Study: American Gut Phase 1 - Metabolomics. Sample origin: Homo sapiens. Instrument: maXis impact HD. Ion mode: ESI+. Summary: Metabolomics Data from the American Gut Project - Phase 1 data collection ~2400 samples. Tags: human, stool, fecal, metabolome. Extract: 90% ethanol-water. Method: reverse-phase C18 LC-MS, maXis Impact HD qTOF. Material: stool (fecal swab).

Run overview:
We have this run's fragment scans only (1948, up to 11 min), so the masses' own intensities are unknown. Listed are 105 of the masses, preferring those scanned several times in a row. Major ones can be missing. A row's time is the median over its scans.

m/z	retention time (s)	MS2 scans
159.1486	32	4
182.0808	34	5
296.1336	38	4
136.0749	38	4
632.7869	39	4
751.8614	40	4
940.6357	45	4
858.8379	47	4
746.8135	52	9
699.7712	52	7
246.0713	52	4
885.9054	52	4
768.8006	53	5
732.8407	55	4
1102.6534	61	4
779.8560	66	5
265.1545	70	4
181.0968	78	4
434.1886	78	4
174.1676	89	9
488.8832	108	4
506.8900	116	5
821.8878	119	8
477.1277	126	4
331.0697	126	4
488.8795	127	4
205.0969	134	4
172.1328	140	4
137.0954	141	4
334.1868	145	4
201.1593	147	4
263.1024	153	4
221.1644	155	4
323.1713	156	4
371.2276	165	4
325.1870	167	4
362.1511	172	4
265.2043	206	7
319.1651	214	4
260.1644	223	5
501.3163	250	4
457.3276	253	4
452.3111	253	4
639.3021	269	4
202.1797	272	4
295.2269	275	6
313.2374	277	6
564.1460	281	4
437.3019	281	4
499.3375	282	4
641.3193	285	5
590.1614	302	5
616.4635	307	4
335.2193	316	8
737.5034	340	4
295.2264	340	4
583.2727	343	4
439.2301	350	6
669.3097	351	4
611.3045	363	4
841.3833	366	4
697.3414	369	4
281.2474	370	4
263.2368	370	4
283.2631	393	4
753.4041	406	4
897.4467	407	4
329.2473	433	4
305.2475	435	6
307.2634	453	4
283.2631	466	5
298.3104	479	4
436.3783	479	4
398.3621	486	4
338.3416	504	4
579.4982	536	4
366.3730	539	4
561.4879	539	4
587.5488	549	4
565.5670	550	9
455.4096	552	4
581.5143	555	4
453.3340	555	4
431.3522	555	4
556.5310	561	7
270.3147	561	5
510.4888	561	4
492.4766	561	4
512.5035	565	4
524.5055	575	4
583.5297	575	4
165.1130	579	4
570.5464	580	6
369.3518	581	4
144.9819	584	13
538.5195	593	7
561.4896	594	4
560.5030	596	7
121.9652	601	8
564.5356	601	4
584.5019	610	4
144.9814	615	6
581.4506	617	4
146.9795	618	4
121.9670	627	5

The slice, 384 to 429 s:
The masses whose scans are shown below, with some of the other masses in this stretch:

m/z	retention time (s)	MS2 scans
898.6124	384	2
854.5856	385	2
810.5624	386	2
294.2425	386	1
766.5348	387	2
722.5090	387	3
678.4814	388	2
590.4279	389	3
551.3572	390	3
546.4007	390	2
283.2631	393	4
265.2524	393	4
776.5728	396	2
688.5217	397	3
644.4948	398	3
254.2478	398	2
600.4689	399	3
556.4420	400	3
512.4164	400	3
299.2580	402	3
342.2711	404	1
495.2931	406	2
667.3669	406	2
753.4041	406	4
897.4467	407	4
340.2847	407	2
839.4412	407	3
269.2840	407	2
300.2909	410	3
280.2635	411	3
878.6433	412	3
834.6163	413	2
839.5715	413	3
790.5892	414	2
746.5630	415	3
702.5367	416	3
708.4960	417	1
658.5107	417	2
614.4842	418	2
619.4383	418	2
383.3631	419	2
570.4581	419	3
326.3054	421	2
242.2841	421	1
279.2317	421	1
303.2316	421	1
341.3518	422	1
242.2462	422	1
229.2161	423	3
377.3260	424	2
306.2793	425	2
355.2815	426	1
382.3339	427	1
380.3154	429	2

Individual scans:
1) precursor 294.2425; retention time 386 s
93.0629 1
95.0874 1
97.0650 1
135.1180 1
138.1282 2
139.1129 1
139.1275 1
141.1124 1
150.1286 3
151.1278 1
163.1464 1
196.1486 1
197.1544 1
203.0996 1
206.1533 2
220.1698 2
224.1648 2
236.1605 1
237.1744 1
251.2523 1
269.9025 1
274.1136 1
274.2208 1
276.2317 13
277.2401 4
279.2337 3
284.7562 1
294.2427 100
Composition C18H32NO2+; not identified further. Estimated probability 0.94.
Peaks:
294.2427 C18H32NO2+ precursor
277.2401 C18H31NO+•
276.2317 C18H30NO+
224.1648 C13H22NO2+
220.1698 C14H22NO+
206.1533 C13H20NO+
97.0650 C6H9O+

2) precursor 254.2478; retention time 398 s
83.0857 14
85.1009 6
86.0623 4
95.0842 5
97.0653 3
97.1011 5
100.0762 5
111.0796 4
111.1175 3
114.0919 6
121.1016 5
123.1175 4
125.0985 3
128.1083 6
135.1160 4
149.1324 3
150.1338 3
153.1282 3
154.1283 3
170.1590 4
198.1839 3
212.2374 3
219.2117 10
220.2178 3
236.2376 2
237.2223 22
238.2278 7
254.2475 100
Composition C16H32NO+; not identified further.

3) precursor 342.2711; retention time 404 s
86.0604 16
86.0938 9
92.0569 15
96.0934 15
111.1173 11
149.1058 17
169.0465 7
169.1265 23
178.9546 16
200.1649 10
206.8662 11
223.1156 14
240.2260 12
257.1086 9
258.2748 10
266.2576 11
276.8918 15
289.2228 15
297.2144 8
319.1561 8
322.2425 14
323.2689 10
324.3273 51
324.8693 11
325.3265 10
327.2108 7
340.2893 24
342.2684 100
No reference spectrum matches. No confident formula. Fragments with one fitting formula: 111.1173 C8H15+, 86.0604 C4H8NO+.

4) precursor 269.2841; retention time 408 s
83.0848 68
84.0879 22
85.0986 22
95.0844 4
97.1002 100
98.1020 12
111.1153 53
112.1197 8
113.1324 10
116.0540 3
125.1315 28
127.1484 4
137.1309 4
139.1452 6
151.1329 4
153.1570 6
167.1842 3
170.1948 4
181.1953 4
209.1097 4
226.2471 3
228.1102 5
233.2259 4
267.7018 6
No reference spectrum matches. No confident formula. Fragments with one fitting formula: 125.1315 C9H17+, 113.1324 C8H17+, 97.1002 C7H13+, 83.0848 C6H11+.

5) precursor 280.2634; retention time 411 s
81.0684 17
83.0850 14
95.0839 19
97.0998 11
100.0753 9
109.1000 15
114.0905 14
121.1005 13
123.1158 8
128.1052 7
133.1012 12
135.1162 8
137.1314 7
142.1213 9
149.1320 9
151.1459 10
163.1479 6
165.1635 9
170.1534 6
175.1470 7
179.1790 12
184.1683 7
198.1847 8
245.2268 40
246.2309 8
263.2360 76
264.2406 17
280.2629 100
Composition C18H34NO+; not identified further. May be an in-source fragment. Estimated probability 0.96.
Peaks:
280.2629 C18H34NO+ precursor
263.2360 C18H31O+
245.2268 C18H29+
198.1847 C12H24NO+
184.1683 C11H22NO+
179.1790 C13H23+
170.1534 C10H20NO+
165.1635 C12H21+
163.1479 C12H19+
149.1320 C11H17+
142.1213 C8H16NO+
137.1314 C10H17+
135.1162 C10H15+
133.1012 C10H13+
123.1158 C9H15+
121.1005 C9H13+
114.0905 C6H12NO+
109.1000 C8H13+
100.0753 C5H10NO+
97.0998 C7H13+
83.0850 C6H11+

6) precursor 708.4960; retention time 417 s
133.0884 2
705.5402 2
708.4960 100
Probably PC O-32:6, C40H70NO7P, as [M+H]+. A better scan would help confirm this. Estimated probability 0.74.

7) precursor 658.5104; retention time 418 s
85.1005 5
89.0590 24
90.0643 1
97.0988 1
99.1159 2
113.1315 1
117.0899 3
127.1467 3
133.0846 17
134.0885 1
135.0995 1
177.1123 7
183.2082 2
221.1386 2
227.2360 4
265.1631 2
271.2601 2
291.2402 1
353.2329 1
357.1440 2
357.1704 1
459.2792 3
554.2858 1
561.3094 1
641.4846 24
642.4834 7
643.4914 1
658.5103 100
Tentatively C13-Alcohol-10-ethoxylate, CCCCCCCCCCCCCOCCOCCOCCOCCOCCOCCOCCOCCOCCOCCO or a related isomer (C33H68O11, [M+NH4]+). Estimated probability 0.52. Likely class: Organooxygen compounds.
Structure candidates for C33H68O11 [M+NH4]+, most likely first:
C13-Alcohol-10-ethoxylate, CCCCCCCCCCCCCOCCOCCOCCOCCOCCOCCOCCOCCOCCOCCO 0.40
CC(C)CCCCCCCCCCOCCOCCOCCOCCOCCOCCOCCOCCOCCOCCO 0.07
not listed 0.53
Peaks:
658.5103 C33H72NO11+ precursor
641.4846 C33H69O11+
459.2792 C20H43O11+
265.1631 C12H25O6+
227.2360 C15H31O+
221.1386 C10H21O5+
177.1123 C8H17O4+
133.0846 C6H13O3+
127.1467 C9H19+
117.0899 C6H13O2+
113.1315 C8H17+
99.1159 C7H15+
89.0590 C4H9O2+
85.1005 C6H13+

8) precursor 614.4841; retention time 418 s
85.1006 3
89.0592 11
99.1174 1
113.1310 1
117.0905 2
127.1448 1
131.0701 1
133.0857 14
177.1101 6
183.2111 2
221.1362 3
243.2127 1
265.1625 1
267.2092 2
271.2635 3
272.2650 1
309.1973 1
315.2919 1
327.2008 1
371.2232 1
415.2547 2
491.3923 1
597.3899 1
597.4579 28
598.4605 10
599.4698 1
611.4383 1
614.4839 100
Tentatively CCCCCCCCCCCCCOCCOCCOCCOCCOCCOCCOCCOCCOCCO or a related isomer (C31H64O10, [M+NH4]+). Estimated probability 0.51. Likely class: Organooxygen compounds.
Structure candidates for C31H64O10 [M+NH4]+, most likely first:
CCCCCCCCCCCCCOCCOCCOCCOCCOCCOCCOCCOCCOCCO 0.37
CC(C)CCCCCCCCCCOCCOCCOCCOCCOCCOCCOCCOCCOCCO 0.06
CCCCCCCCCCC(C)COCCOCCOCCOCCOCCOCCOCCOCCOCCO 0.04
not listed 0.53
Peaks:
614.4839 C31H68NO10+ precursor
597.4579 C31H65O10+
271.2635 C17H35O2+
267.2092 C20H27+
265.1625 C12H25O6+
221.1362 C10H21O5+
183.2111 C13H27+
133.0857 C6H13O3+
117.0905 C6H13O2+
89.0592 C4H9O2+
85.1006 C6H13+

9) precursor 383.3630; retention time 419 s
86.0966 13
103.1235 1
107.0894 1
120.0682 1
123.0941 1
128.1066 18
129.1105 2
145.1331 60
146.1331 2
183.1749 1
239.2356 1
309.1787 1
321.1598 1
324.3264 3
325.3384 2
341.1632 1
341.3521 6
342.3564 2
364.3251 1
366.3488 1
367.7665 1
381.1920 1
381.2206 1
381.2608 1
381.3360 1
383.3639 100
Likely formula C23H46N2O2 ([M+H]+, ion C23H47N2O2+). Estimated probability 0.98.
Structure candidates for C23H46N2O2 [M+H]+, most likely first:
CCCCCCCCCCCCCCCC(=O)NCCCCCNC(C)=O (in silico) 0.19
not listed 0.81
Peaks:
383.3639 C23H47N2O2+ precursor
341.3521 C21H45N2O+
324.3264 C21H42NO+
145.1331 C7H17N2O+
128.1066 C7H14NO+
86.0966 C5H12N+

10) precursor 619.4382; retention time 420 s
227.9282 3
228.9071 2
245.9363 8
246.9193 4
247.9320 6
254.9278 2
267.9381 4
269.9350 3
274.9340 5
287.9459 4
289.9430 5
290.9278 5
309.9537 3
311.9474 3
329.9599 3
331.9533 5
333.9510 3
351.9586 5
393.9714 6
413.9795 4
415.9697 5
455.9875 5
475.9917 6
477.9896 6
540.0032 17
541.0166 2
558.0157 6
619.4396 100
Appears at about the same time as scan 8, and the two masses fit one molecule, C31H64O10, as [M+NH4]+ there and [M+Na]+ here. So this ion is probably C31H64NaO10+.

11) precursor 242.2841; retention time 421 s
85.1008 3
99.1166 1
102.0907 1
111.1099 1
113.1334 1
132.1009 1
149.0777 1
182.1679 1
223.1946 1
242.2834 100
Composition C16H36N+; not identified further.

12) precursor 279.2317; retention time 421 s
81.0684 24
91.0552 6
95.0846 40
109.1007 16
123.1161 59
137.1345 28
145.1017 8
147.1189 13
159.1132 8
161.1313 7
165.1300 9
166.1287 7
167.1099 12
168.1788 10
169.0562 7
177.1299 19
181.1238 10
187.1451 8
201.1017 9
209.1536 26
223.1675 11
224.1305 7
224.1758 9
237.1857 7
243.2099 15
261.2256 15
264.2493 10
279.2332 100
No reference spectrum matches. No confident formula. Mass differences fit 2 H2O to 243.2099, C4H8 to 223.1675. Fragments with one fitting formula: 161.1313 C12H17+, 123.1161 C9H15+, 109.1007 C8H13+, 95.0846 C7H11+.

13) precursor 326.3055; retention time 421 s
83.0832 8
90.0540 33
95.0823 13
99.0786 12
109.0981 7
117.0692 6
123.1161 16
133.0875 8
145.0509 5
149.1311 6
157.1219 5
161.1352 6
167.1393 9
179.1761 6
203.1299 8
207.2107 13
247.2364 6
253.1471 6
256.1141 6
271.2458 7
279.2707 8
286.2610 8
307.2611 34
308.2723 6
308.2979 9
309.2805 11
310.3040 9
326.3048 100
Composition C20H40NO2+; not identified further.

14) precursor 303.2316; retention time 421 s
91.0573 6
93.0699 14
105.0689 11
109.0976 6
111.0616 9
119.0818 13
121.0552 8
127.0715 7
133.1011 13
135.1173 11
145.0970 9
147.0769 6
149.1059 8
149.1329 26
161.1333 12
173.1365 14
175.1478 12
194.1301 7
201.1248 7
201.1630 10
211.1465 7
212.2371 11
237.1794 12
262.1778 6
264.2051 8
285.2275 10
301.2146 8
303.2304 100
Composition C20H31O2+; not identified further.

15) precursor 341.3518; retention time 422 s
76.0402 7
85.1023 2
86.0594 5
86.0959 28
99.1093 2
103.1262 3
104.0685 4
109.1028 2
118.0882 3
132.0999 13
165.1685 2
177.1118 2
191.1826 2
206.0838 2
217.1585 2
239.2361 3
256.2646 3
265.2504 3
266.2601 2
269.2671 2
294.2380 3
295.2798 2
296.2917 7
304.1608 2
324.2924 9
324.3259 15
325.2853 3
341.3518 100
Likely formula C21H44N2O ([M+H]+, ion C21H45N2O+). Estimated probability 0.80. Likely class: Fatty Acyls.
Peaks:
341.3518 C21H45N2O+ precursor
324.3259 C21H42NO+
239.2361 C16H31O+
86.0959 C5H12N+
86.0594 C4H8NO+

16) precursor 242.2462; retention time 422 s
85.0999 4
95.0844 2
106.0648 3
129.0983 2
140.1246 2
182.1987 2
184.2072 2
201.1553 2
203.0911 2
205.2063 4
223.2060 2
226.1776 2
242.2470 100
Composition C15H32NO+; not identified further. A better scan would help confirm this.

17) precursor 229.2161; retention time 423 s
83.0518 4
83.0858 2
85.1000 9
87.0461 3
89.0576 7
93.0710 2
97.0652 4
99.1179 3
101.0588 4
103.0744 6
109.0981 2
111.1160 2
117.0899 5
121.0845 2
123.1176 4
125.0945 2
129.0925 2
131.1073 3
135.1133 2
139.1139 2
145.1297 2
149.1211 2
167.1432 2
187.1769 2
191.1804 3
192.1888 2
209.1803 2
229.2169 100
Composition C14H29O2+; not identified further. A better scan would help confirm this.

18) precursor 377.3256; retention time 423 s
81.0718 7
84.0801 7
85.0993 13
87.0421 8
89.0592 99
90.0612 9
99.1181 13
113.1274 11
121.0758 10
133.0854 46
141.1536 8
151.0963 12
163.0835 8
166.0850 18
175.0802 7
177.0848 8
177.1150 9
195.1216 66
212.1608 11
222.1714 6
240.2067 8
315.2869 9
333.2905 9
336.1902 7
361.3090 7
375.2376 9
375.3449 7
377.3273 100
Likely formula C21H44O5 ([M+H]+, ion C21H45O5+). A better scan would help confirm this. Estimated probability 0.70.
Structure candidates for C21H44O5 [M+H]+, most likely first:
2-[2-[2-(2-tridecoxyethoxy)ethoxy]ethoxy]ethanol, CCCCCCCCCCCCCOCCOCCOCCOCCO 0.24
not listed 0.76
Peaks:
377.3273 C21H45O5+ precursor
315.2869 C19H39O3+
195.1216 C8H19O5+
151.0963 C6H15O4+

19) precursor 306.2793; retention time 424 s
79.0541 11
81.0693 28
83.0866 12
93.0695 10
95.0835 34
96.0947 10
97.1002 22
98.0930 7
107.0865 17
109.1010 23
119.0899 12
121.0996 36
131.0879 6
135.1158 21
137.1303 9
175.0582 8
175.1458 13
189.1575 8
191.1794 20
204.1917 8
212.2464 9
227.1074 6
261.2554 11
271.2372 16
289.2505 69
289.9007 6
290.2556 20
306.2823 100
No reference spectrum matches. No confident formula. Fragments with one fitting formula: 135.1158 C10H15+, 109.1010 C8H13+, 97.1002 C7H13+, 93.0695 C7H9+, 81.0693 C6H9+, 79.0541 C6H7+.

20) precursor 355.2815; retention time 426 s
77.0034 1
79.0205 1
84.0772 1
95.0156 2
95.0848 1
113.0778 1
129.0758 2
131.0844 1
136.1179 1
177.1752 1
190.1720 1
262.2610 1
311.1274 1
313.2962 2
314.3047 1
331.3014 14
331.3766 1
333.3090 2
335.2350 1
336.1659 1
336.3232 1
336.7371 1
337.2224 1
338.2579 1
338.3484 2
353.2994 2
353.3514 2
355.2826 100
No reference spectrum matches. No confident formula. Fragments with one fitting formula: 131.0844 C10H11+, 95.0848 C7H11+.

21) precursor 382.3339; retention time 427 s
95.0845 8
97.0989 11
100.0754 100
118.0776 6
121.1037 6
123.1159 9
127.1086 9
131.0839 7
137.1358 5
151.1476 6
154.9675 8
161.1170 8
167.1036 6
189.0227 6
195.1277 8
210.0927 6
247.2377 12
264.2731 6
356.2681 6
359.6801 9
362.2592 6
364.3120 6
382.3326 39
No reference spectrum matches. No confident formula. Fragments with one fitting formula: 161.1170 C8H17O3+, 151.1476 C11H19+, 123.1159 C9H15+, 95.0845 C7H11+.

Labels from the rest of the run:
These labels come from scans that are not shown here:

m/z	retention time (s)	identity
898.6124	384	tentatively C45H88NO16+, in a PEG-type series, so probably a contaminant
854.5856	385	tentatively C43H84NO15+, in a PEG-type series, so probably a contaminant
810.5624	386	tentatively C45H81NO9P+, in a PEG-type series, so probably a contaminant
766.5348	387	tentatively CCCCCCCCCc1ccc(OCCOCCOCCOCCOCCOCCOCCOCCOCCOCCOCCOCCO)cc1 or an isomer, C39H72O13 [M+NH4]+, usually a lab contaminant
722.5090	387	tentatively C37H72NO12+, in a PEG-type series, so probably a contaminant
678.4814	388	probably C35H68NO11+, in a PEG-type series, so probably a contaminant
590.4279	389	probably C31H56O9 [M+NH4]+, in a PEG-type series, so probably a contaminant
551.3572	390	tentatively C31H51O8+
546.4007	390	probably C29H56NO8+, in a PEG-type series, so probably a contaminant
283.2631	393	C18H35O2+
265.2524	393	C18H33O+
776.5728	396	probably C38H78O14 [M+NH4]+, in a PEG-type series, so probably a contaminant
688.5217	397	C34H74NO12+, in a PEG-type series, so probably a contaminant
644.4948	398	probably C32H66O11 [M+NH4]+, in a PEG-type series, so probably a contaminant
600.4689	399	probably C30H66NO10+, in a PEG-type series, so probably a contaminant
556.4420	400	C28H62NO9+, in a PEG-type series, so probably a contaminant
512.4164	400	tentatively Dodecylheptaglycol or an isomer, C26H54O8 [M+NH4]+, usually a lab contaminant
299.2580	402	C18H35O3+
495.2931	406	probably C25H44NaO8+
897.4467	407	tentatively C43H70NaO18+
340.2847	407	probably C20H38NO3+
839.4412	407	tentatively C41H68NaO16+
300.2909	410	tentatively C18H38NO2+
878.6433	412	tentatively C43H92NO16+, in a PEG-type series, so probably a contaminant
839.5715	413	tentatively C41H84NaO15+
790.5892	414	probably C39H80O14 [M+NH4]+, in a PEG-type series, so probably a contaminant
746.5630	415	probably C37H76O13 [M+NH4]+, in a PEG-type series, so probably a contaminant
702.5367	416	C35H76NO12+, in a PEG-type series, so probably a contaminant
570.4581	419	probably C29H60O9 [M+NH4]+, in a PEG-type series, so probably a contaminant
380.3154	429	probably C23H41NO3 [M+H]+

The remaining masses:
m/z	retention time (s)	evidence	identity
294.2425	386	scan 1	C18H32NO2+
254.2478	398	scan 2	probably C16H32NO+
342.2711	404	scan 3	no label
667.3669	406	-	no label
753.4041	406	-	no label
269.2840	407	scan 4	no label
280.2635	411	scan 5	C18H34NO+
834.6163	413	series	probably a PEG-type polymer or detergent, one of a series with steps of C2H4O
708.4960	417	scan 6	likely PC O-32:6, C40H70NO7P [M+H]+
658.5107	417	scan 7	tentatively C13-Alcohol-10-ethoxylate or an isomer, C33H68O11 [M+NH4]+, usually a lab contaminant
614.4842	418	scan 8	tentatively CCCCCCCCCCCCCOCCOCCOCCOCCOCCOCCOCCOCCOCCO or an isomer, C31H64O10 [M+NH4]+, usually a lab contaminant
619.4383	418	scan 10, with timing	probably [M+Na]+ of the molecule that gives 614.4842 (tentatively CCCCCCCCCCCCCOCCOCCOCCOCCOCCOCCOCCOCCOCCO or an isomer), usually a lab contaminant
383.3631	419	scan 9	probably C23H46N2O2 [M+H]+
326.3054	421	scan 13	probably C20H40NO2+
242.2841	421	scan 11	probably C16H36N+
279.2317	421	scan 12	no label
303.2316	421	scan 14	probably C20H31O2+
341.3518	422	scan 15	probably C21H44N2O [M+H]+
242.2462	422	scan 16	probably C15H32NO+
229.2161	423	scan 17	probably C14H29O2+
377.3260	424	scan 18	probably C21H44O5 [M+H]+
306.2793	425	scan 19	no label
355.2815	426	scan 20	no label
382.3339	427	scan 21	no label

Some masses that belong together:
- At 418 s, 2 masses probably come from one molecule, tentatively CCCCCCCCCCCCCOCCOCCOCCOCCOCCOCCOCCOCCOCCO or an isomer (C31H64O10), usually a lab contaminant: 614.4842 [M+NH4]+ and 619.4383 [M+Na]+.